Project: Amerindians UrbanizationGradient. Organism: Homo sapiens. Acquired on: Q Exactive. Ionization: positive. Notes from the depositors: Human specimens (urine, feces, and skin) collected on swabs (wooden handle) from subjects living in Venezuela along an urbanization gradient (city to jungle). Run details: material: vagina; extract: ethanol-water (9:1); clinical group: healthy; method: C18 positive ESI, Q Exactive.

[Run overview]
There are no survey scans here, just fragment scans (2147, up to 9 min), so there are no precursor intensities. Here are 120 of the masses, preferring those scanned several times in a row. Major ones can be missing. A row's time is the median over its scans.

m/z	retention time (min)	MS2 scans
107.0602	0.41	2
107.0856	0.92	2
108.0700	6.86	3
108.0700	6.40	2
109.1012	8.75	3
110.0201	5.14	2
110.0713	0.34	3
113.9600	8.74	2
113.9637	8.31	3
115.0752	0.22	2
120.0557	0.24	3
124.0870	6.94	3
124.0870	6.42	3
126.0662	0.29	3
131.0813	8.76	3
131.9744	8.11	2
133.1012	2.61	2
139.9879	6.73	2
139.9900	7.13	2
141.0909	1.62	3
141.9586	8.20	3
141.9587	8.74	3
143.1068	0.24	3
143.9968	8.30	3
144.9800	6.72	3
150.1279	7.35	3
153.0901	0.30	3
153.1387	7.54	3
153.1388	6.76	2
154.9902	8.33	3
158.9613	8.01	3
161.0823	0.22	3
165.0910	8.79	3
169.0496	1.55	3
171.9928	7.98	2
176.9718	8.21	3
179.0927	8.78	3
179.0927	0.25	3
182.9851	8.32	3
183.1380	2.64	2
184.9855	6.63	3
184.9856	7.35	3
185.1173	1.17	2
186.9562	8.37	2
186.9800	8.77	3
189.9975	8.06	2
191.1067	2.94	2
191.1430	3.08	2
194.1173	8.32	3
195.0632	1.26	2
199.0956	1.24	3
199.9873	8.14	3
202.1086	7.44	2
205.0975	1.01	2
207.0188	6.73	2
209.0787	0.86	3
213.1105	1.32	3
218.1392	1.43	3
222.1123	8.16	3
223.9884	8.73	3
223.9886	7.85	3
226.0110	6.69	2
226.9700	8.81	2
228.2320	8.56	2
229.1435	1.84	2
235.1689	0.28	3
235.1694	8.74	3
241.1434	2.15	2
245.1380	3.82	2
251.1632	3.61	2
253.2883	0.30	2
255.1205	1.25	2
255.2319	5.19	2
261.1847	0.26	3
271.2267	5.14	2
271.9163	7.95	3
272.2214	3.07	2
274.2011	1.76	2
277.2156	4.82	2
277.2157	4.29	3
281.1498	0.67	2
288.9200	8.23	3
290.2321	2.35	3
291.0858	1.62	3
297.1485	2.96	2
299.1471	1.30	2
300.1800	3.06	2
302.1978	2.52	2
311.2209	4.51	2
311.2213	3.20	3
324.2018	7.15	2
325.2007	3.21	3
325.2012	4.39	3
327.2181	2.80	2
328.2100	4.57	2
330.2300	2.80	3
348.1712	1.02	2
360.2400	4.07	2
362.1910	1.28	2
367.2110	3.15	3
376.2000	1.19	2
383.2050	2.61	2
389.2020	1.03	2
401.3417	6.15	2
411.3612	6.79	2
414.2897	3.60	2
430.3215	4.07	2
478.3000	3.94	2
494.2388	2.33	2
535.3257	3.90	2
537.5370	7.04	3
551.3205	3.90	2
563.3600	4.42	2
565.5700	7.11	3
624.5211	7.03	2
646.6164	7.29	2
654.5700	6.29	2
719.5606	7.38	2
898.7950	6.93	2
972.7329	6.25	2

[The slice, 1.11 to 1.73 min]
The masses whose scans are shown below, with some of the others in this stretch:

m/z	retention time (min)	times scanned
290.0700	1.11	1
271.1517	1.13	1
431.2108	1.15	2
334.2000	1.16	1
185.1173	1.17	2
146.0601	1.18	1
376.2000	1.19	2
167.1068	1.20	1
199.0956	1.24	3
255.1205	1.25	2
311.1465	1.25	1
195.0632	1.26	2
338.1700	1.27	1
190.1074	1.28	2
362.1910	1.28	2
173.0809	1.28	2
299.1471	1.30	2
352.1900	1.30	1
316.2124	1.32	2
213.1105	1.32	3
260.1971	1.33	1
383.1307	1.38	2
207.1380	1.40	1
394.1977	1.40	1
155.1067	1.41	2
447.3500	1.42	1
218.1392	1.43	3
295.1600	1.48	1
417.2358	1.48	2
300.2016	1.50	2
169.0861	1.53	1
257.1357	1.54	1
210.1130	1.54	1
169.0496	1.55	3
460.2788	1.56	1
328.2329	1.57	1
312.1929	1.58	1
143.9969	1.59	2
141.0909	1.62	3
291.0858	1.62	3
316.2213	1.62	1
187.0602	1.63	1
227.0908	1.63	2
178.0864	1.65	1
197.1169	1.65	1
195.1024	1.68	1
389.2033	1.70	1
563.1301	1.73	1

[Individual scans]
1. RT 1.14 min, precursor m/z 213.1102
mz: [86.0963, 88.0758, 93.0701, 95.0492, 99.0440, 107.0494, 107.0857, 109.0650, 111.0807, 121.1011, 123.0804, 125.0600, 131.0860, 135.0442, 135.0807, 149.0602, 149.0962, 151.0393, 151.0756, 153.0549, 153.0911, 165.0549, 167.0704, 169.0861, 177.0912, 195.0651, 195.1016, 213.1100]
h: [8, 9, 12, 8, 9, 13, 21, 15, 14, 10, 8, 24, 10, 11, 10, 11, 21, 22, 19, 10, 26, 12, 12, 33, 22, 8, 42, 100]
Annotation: Small ions: 88.0758 C4H10NO+. Formula: undetermined. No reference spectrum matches.

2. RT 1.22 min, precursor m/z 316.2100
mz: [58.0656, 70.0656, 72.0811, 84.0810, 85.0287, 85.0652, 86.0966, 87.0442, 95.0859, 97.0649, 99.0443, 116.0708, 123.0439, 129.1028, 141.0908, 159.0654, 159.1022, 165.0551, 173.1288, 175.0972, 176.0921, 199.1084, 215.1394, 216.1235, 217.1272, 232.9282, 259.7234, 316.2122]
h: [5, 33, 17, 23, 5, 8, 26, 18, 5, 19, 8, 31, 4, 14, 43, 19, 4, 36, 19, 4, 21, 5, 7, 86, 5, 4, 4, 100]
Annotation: C16H30NO5+; most likely C16H29NO5 as [M+H]+. No structure assigned. This scan alone may not settle the call. (p = 0.79).
Structure candidates for C16H29NO5 [M+H]+, most likely first: COC(=O)CCC(=O)OCCN1C(C)(C)CC(O)CC1(C)C (0.35) | C=C(CC(=O)OC)OOCCN1C(C)(C)CC(O)CC1(C)C (0.04) | none of these (0.61)
Assigned peaks: m/z 58.0656 C3H8N+ | m/z 70.0656 C4H8N+ | m/z 72.0811 C4H10N+ | m/z 84.0810 C5H10N+ | m/z 85.0287 C4H5O2+ | m/z 85.0652 C5H9O+ | m/z 86.0966 C5H12N+ | m/z 87.0442 C4H7O2+ | m/z 95.0859 C7H11+ | m/z 97.0649 C6H9O+ | m/z 99.0443 C5H7O2+ | m/z 116.0708 C5H10NO2+ | m/z 123.0439 C7H7O2+ | m/z 141.0908 C8H13O2+ (loss of C8H17NO3) | m/z 159.0654 C7H11O4+ (loss of C9H19NO) | m/z 159.1022 C8H15O3+ (loss of C8H15NO2) | m/z 165.0551 C9H9O3+ | m/z 175.0972 C8H15O4+ (loss of C8H15NO) | m/z 176.0921 C7H14NO4+ (loss of C9H16O) | m/z 216.1235 C10H18NO4+ (loss of C6H12O) | m/z 316.2122 C16H30NO5+ (precursor)

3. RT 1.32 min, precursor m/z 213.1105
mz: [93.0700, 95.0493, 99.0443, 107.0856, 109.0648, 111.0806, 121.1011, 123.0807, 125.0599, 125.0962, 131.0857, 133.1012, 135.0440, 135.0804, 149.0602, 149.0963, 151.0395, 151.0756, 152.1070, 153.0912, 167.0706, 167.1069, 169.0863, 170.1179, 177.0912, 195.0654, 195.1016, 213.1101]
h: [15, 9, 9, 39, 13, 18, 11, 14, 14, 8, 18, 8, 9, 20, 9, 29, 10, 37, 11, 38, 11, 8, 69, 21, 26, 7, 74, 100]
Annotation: Ion formula probably C9H18NaO4+. This spectrum alone may not be enough to confirm it.

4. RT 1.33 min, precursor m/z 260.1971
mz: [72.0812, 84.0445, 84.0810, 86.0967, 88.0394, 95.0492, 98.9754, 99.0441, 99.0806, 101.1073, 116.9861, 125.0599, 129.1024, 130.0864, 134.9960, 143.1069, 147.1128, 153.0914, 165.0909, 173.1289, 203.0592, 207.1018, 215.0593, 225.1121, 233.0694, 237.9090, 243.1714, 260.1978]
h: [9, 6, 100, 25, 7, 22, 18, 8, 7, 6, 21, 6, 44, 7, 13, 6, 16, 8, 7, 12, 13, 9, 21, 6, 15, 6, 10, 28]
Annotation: [M+H]+ of C12H25N3O3; a weak lead is H-Lys-Leu-OH, CC(C)CC(NC(=O)C(N)CCCCN)C(=O)O or something close to it. (p = 0.54). Likely class: Carboxylic acids and derivatives. This scan alone may not settle the call.
Assigned peaks: m/z 72.0812 C4H10N+ (loss of C8H16N2O3) | m/z 84.0445 C4H6NO+ (loss of C8H20N2O2) | m/z 84.0810 C5H10N+ (loss of C7H16N2O3) | m/z 86.0967 C5H12N+ (loss of C7H14N2O3) | m/z 88.0394 C3H6NO2+ (loss of C9H20N2O) | m/z 95.0492 C6H7O+ | m/z 99.0441 C5H7O2+ (loss of C7H19N3O) | m/z 99.0806 C6H11O+ (loss of C6H15N3O2) | m/z 101.1073 C5H13N2+ (loss of C7H13NO3) | m/z 125.0599 C7H9O2+ | m/z 129.1024 C6H13N2O+ (loss of C6H13NO2) | m/z 130.0864 C6H12NO2+ (loss of C6H14N2O) | m/z 143.1069 C8H15O2+ (loss of C4H11N3O) | m/z 147.1128 C6H15N2O2+ (loss of C6H11NO) | m/z 153.0914 C9H13O2+ | m/z 173.1289 C8H17N2O2+ (loss of C4H9NO) | m/z 243.1714 C12H23N2O3+ (loss of NH3) | m/z 260.1978 C12H26N3O3+ (precursor)

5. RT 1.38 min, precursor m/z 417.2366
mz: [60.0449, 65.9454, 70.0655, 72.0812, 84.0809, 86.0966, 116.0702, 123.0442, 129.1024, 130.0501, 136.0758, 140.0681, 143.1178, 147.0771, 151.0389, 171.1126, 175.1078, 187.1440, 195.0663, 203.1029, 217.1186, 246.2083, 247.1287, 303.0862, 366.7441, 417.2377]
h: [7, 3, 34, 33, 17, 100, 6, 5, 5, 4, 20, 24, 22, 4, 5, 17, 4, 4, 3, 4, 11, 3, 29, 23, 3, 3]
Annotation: Ion formula probably C18H33N4O7+. This scan alone may not settle the call. (p = 0.64).
Assigned peaks: m/z 60.0449 C2H6NO+ | m/z 70.0655 C4H8N+ | m/z 72.0812 C4H10N+ | m/z 84.0809 C5H10N+ | m/z 86.0966 C5H12N+ | m/z 116.0702 C5H10NO2+ | m/z 123.0442 C7H7O2+ | m/z 129.1024 C6H13N2O+ | m/z 130.0501 C5H8NO3+ | m/z 136.0758 C8H10NO+ | m/z 143.1178 C7H15N2O+ | m/z 151.0389 C8H7O3+ | m/z 171.1126 C8H15N2O2+ | m/z 175.1078 C7H15N2O3+ | m/z 203.1029 C8H15N2O4+ | m/z 217.1186 C9H17N2O4+ | m/z 247.1287 C10H19N2O5+ (loss of C8H14N2O2) | m/z 417.2377 C18H33N4O7+ (precursor)

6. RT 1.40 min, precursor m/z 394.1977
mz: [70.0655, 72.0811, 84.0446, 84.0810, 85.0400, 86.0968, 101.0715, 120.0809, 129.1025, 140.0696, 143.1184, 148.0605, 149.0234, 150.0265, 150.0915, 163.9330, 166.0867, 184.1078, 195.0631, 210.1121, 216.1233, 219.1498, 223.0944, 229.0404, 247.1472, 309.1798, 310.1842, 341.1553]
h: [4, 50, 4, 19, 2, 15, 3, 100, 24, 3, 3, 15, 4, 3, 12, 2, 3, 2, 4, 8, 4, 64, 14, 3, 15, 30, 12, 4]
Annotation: C19H28N3O6+; most likely C19H27N3O6 as [M+H]+. No structure assigned. (p = 0.92).
Structure candidates for C19H27N3O6 [M+H]+, most likely first: Val-Phe-Glu, CC(C)C(N)C(=O)NC(Cc1ccccc1)C(=O)NC(CCC(=O)O)C(=O)O (0.54) | none of these (0.46)
Assigned peaks: m/z 70.0655 C4H8N+ | m/z 72.0811 C4H10N+ | m/z 84.0446 C4H6NO+ | m/z 84.0810 C5H10N+ | m/z 86.0968 C5H12N+ | m/z 120.0809 C8H10N+ | m/z 129.1025 C6H13N2O+ | m/z 148.0605 C5H10NO4+ | m/z 150.0915 C9H12NO+ | m/z 210.1121 C11H16NO3+ (loss of C8H12N2O3) | m/z 219.1498 C13H19N2O+ (loss of C6H9NO5) | m/z 223.0944 C10H13N3O3+• | m/z 309.1798 C16H25N2O4+ (loss of C3H3NO2)

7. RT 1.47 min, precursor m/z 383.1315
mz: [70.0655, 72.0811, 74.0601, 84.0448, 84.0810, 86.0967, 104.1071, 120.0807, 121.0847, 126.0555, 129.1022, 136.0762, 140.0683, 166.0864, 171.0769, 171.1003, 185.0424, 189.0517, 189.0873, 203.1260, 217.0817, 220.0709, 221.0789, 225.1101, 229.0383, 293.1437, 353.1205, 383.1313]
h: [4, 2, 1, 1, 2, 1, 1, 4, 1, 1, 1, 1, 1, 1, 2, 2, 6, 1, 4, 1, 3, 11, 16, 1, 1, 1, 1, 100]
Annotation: Losses from the precursor: C6H10O5 to 221.0789. Small ions: 136.0762 C8H10NO+, 120.0807 C8H10N+, 86.0967 C5H12N+, 84.0810 C5H10N+, 72.0811 C4H10N+, 70.0655 C4H8N+. Commonly read as 120.0807 (phenylalanine immonium), 84.0810 (lysine or pipecolate immonium), 70.0655 (proline immonium), though other structures fit. Formula: undetermined. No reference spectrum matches.

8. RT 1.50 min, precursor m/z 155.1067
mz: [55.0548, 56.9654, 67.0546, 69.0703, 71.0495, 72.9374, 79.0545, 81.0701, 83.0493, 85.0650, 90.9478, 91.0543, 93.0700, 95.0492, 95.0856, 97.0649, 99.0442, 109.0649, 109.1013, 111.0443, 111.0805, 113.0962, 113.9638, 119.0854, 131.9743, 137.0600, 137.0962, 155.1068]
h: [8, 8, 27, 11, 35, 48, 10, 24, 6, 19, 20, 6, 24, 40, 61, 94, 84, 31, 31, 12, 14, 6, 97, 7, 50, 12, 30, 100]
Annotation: C9H15O2+; most likely C9H14O2 as [M+H]+. No structure assigned. (p = 0.86).
Assigned peaks: m/z 55.0548 C4H7+ (loss of C5H8O2) | m/z 67.0546 C5H7+ (loss of C4H8O2) | m/z 69.0703 C5H9+ (loss of C4H6O2) | m/z 71.0495 C4H7O+ (loss of C5H8O) | m/z 79.0545 C6H7+ (loss of C3H8O2) | m/z 81.0701 C6H9+ (loss of C3H6O2) | m/z 83.0493 C5H7O+ (loss of C4H8O) | m/z 85.0650 C5H9O+ (loss of C4H6O) | m/z 91.0543 C7H7+ | m/z 93.0700 C7H9+ (loss of C2H6O2) | m/z 95.0492 C6H7O+ (loss of C3H8O) | m/z 95.0856 C7H11+ (loss of C2H4O2) | m/z 97.0649 C6H9O+ (loss of C3H6O) | m/z 99.0442 C5H7O2+ (loss of C4H8) | m/z 109.0649 C7H9O+ (loss of C2H6O) | m/z 109.1013 C8H13+ (loss of CH2O2) | m/z 111.0443 C6H7O2+ (loss of C3H8) | m/z 111.0805 C7H11O+ (loss of C2H4O) | m/z 113.0962 C7H13O+ (loss of C2H2O) | m/z 119.0854 C9H11+ (loss of 2 H2O) | m/z 137.0962 C9H13O+ (loss of H2O) | m/z 155.1068 C9H15O2+ (precursor)

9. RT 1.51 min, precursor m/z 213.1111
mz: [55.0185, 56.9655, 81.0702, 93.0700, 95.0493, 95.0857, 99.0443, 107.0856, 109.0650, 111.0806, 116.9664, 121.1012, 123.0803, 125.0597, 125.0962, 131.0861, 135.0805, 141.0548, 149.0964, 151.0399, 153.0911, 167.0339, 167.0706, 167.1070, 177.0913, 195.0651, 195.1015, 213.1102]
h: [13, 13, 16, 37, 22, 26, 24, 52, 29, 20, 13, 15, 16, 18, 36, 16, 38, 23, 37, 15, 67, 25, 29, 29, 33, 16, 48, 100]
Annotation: Losses from the precursor: H2O to 195.1015, C2H4O2 to 153.0911. Small ions: 107.0856 C8H11+, 95.0857 C7H11+, 93.0700 C7H9+, 81.0702 C6H9+, 55.0185 C3H3O+. Formula: undetermined. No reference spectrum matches.

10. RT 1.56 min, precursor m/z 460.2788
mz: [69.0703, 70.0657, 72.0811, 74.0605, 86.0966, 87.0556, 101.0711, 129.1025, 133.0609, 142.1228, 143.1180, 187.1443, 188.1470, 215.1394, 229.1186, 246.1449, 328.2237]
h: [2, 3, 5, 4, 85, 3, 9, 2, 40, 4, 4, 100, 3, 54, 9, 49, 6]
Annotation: C20H38N5O7+; most likely C20H37N5O7 as [M+H]+. No structure assigned. (p = 0.95).
Assigned peaks: m/z 72.0811 C4H10N+ | m/z 86.0966 C5H12N+ | m/z 101.0711 C4H9N2O+ | m/z 133.0609 C4H9N2O3+ | m/z 143.1180 C7H15N2O+ | m/z 187.1443 C9H19N2O2+ | m/z 215.1394 C10H19N2O3+ | m/z 229.1186 C10H17N2O4+ | m/z 246.1449 C10H20N3O4+ | m/z 328.2237 C16H30N3O4+ (loss of C4H8N2O3)

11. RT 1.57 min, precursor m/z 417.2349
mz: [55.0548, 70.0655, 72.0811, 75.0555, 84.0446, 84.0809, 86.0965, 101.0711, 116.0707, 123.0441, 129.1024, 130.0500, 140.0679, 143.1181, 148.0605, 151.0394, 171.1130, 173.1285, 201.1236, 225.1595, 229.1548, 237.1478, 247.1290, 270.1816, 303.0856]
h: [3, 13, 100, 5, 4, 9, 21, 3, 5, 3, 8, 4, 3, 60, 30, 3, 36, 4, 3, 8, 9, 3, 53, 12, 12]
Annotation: C18H33N4O7+; most likely C18H32N4O7 as [M+H]+. No structure assigned. (p = 0.98). Likely class: Polypeptides.
Structure candidates for C18H32N4O7 [M+H]+, most likely first: CC(C)CC(NC(=O)CN)C(=O)NC(C(=O)NC(CCC(=O)O)C(=O)O)C(C)C (in silico) (0.10) | CCC(C)C(NC(=O)CN)C(=O)NC(C(=O)NC(CCC(=O)O)C(=O)O)C(C)C (in silico) (0.03) | none of these (0.87)
Assigned peaks: m/z 70.0655 C4H8N+ | m/z 72.0811 C4H10N+ | m/z 75.0555 C2H7N2O+ | m/z 84.0809 C5H10N+ | m/z 86.0965 C5H12N+ | m/z 116.0707 C5H10NO2+ | m/z 129.1024 C6H13N2O+ | m/z 130.0500 C5H8NO3+ | m/z 143.1181 C7H15N2O+ | m/z 148.0605 C5H10NO4+ | m/z 171.1130 C8H15N2O2+ | m/z 173.1285 C8H17N2O2+ | m/z 225.1595 C12H21N2O2+ (loss of C6H12N2O5) | m/z 229.1548 C11H21N2O3+ (loss of C7H12N2O4) | m/z 247.1290 C10H19N2O5+ (loss of C8H14N2O2) | m/z 270.1816 C13H24N3O3+ (loss of C5H9NO4)

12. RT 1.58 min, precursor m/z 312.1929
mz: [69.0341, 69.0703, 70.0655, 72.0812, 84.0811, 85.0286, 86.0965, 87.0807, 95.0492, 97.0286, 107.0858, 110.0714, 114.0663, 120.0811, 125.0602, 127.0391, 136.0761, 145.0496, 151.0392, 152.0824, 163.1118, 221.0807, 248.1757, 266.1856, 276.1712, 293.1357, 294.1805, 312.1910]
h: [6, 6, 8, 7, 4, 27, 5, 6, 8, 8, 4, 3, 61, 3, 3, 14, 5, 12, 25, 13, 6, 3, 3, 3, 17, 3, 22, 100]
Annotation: Losses from the precursor: 2 H2O to 276.1712. Small ions: 136.0761 C8H10NO+, 125.0602 C7H9O2+, 120.0811 C8H10N+, 107.0858 C8H11+, 86.0965 C5H12N+, 85.0286 C4H5O2+, 84.0811 C5H10N+, 72.0812 C4H10N+, 70.0655 C4H8N+, 69.0703 C5H9+, 69.0341 C4H5O+. Formula: undetermined. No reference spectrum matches.

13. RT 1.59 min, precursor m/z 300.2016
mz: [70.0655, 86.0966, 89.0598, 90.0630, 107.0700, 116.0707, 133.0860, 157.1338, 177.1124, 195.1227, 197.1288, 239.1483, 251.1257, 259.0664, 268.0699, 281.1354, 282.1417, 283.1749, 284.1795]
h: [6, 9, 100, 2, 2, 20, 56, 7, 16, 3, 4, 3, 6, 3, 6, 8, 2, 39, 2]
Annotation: Ion formula C12H30NO7+; adduct and structure open. (p = 1.00). Likely class: Organooxygen compounds.
Assigned peaks: m/z 89.0598 C4H9O2+ | m/z 283.1749 C12H27O7+ (loss of NH3)

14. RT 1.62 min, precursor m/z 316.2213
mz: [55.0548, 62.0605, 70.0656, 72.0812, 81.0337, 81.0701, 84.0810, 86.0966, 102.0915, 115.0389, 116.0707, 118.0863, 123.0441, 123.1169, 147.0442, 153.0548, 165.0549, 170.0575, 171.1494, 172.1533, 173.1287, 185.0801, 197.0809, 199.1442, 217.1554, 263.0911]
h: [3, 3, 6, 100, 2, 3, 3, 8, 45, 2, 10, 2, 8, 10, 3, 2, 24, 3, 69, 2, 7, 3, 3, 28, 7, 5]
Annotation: C15H30N3O4+; most likely C15H29N3O4 as [M+H]+. No structure assigned. (p = 0.90).
Assigned peaks: m/z 70.0656 C4H8N+ | m/z 72.0812 C4H10N+ | m/z 86.0966 C5H12N+ | m/z 102.0915 C5H12NO+ | m/z 116.0707 C5H10NO2+ | m/z 123.0441 C7H7O2+ | m/z 123.1169 C9H15+ (loss of C6H15N3O4) | m/z 165.0549 C9H9O3+ | m/z 171.1494 C9H19N2O+ (loss of C6H11NO3) | m/z 173.1287 C8H17N2O2+ (loss of C7H13NO2) | m/z 199.1442 C10H19N2O2+ (loss of C5H11NO2) | m/z 217.1554 C10H21N2O3+ (loss of C5H9NO)

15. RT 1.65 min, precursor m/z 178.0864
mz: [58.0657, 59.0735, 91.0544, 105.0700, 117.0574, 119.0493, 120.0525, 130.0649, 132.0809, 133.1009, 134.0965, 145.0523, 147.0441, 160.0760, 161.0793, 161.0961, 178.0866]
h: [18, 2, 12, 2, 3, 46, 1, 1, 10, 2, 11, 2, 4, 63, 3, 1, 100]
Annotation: Ion formula C10H12NO2+; adduct and structure open. (p = 0.99).
Assigned peaks: m/z 58.0657 C3H8N+ (loss of C7H4O2) | m/z 91.0544 C7H7+ (loss of C3H5NO2) | m/z 119.0493 C8H7O+ (loss of C2H5NO) | m/z 132.0809 C9H10N+ (loss of CH2O2) | m/z 134.0965 C9H12N+ (loss of CO2) | m/z 147.0441 C9H7O2+ (loss of CH5N) | m/z 160.0760 C10H10NO+ (loss of H2O) | m/z 178.0866 C10H12NO2+ (precursor)

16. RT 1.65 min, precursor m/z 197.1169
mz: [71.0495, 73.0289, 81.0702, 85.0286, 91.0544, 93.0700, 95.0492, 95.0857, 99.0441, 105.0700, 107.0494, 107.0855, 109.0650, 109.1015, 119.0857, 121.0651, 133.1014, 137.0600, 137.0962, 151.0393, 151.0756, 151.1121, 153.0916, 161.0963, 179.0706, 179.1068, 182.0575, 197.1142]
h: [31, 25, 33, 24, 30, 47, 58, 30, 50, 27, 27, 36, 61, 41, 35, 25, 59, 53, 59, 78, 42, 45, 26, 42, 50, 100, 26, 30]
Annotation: Losses from the precursor: H2O to 179.1068, CH2O2 to 151.1121, C2H6O to 151.0756, C2H4O2 to 137.0962. Small ions: 119.0857 C9H11+, 109.1015 C8H13+, 107.0855 C8H11+, 105.0700 C8H9+, 95.0857 C7H11+, 93.0700 C7H9+, 91.0544 C7H7+, 85.0286 C4H5O2+, 81.0702 C6H9+, 73.0289 C3H5O2+, 71.0495 C4H7O+. Commonly read as 91.0544 (benzyl or tropylium), though other structures fit. Formula: undetermined. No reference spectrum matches.

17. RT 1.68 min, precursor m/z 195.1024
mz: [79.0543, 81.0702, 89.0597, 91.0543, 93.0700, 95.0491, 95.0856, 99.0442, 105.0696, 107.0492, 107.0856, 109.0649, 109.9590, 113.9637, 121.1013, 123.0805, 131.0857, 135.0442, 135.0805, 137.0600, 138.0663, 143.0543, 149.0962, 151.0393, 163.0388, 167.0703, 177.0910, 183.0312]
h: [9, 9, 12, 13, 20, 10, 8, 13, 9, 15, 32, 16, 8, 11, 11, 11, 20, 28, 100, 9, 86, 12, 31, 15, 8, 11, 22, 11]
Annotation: C11H15O3+; most likely C11H14O3 as [M+H]+. No structure assigned. (p = 0.74).
Assigned peaks: m/z 79.0543 C6H7+ (loss of C5H8O3) | m/z 81.0702 C6H9+ (loss of C5H6O3) | m/z 91.0543 C7H7+ (loss of C4H8O3) | m/z 93.0700 C7H9+ (loss of C4H6O3) | m/z 95.0491 C6H7O+ (loss of C5H8O2) | m/z 95.0856 C7H11+ (loss of C4H4O3) | m/z 99.0442 C5H7O2+ (loss of C6H8O) | m/z 105.0696 C8H9+ (loss of C3H6O3) | m/z 107.0492 C7H7O+ (loss of C4H8O2) | m/z 107.0856 C8H11+ (loss of C3H4O3) | m/z 109.0649 C7H9O+ (loss of C4H6O2) | m/z 131.0857 C10H11+ (loss of CH2O2 + H2O) | m/z 135.0442 C8H7O2+ (loss of C3H8O) | m/z 135.0805 C9H11O+ (loss of C2H4O2) | m/z 137.0600 C8H9O2+ (loss of C3H6O) | m/z 149.0962 C10H13O+ (loss of CH2O2) | m/z 151.0393 C8H7O3+ (loss of C3H8) | m/z 167.0703 C9H11O3+ (loss of C2H4) | m/z 177.0910 C11H13O2+ (loss of H2O)

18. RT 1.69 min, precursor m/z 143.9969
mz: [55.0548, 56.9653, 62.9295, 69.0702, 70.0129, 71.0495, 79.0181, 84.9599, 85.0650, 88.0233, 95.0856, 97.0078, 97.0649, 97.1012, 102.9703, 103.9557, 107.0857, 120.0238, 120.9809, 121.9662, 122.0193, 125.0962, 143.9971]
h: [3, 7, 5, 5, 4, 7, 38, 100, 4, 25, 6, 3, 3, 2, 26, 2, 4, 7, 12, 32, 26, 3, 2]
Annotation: Likely inorganic or metal-containing ion. (p = 0.80)

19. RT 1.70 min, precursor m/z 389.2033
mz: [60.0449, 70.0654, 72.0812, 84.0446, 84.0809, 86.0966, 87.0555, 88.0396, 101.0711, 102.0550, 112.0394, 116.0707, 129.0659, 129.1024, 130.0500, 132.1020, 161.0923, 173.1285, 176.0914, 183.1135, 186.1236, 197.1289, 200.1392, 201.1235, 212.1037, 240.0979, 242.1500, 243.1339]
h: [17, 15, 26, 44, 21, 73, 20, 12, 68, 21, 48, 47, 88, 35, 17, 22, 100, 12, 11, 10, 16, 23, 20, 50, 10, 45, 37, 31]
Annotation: C16H29N4O7+; most likely C16H28N4O7 as [M+H]+. No structure assigned. (p = 0.97).
Assigned peaks: m/z 60.0449 C2H6NO+ | m/z 70.0654 C4H8N+ | m/z 72.0812 C4H10N+ | m/z 84.0446 C4H6NO+ | m/z 84.0809 C5H10N+ | m/z 86.0966 C5H12N+ | m/z 87.0555 C3H7N2O+ | m/z 88.0396 C3H6NO2+ | m/z 101.0711 C4H9N2O+ | m/z 102.0550 C4H8NO2+ | m/z 112.0394 C5H6NO2+ | m/z 116.0707 C5H10NO2+ | m/z 129.0659 C5H9N2O2+ | m/z 129.1024 C6H13N2O+ | m/z 130.0500 C5H8NO3+ | m/z 132.1020 C6H14NO2+ | m/z 161.0923 C6H13N2O3+ | m/z 173.1285 C8H17N2O2+ | m/z 176.0914 C7H14NO4+ | m/z 183.1135 C9H15N2O2+ | m/z 186.1236 C8H16N3O2+ | m/z 197.1289 C10H17N2O2+ (loss of C6H12N2O5) | m/z 200.1392 C9H18N3O2+ (loss of C7H11NO5) | m/z 201.1235 C9H17N2O3+ (loss of C7H12N2O4) | m/z 212.1037 C9H14N3O3+ (loss of C7H15NO4) | m/z 240.0979 C10H14N3O4+ (loss of C6H15NO3) | m/z 242.1500 C11H20N3O3+ (loss of C5H9NO4) | m/z 243.1339 C11H19N2O4+ (loss of C5H10N2O3)

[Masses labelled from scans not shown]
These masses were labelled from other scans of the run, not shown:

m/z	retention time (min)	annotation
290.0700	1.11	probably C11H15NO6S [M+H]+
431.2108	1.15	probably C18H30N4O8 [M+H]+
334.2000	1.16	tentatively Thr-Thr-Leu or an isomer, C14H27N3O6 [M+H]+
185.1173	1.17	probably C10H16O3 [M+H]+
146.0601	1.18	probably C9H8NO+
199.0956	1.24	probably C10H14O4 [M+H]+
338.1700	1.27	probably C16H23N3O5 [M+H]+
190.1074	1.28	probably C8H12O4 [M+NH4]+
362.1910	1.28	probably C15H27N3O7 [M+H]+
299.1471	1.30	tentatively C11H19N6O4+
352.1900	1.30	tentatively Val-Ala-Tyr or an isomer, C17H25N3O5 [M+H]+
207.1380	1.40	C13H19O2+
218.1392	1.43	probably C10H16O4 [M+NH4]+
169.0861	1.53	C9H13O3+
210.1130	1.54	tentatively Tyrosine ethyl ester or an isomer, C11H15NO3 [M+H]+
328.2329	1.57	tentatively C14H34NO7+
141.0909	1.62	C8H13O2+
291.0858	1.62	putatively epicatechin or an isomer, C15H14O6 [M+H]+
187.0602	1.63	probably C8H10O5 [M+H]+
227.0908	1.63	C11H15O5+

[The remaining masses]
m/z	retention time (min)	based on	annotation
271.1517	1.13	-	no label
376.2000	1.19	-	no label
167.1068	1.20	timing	probably [M+H-H2O]+ of the molecule that gives 185.1173 (C10H16O3)
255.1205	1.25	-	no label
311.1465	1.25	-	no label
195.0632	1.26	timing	probably [M+Na]+ of the molecule that gives 190.1074 (C8H12O4)
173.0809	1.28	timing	probably [M+H]+ of the molecule that gives 190.1074 (C8H12O4)
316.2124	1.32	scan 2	probably C16H29NO5 [M+H]+
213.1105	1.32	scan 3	tentatively C9H18NaO4+
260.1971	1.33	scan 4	tentatively H-Lys-Leu-OH or an isomer, C12H25N3O3 [M+H]+
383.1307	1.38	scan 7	no label
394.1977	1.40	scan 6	probably C19H27N3O6 [M+H]+
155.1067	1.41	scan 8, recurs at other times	probably C9H14O2 [M+H]+ (perhaps background, or a peak's tail)
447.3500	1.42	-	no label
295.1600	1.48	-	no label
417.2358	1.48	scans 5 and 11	probably C18H32N4O7 [M+H]+
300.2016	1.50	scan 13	C12H30NO7+
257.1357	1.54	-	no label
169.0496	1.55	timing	probably [M+H-H2O]+ of the molecule that gives 187.0602 (C8H10O5)
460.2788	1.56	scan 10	probably C20H37N5O7 [M+H]+
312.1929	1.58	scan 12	no label
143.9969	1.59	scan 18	probably an inorganic or metal-containing ion
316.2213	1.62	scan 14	probably C15H29N3O4 [M+H]+
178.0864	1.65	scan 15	C10H12NO2+
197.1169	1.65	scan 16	no label
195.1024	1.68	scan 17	probably C11H14O3 [M+H]+
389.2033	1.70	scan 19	probably C16H28N4O7 [M+H]+
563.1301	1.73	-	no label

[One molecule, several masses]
- At 1.17 min, 2 masses probably come from one molecule, C10H16O3: 185.1173 [M+H]+ and 167.1068 [M+H-H2O]+.
- At 1.28 min, 3 masses probably come from one molecule, C8H12O4: 190.1074 [M+NH4]+, 173.0809 [M+H]+ and 195.0632 [M+Na]+.
- At 1.63 min, 2 masses probably come from one molecule, C8H10O5: 187.0602 [M+H]+ and 169.0496 [M+H-H2O]+.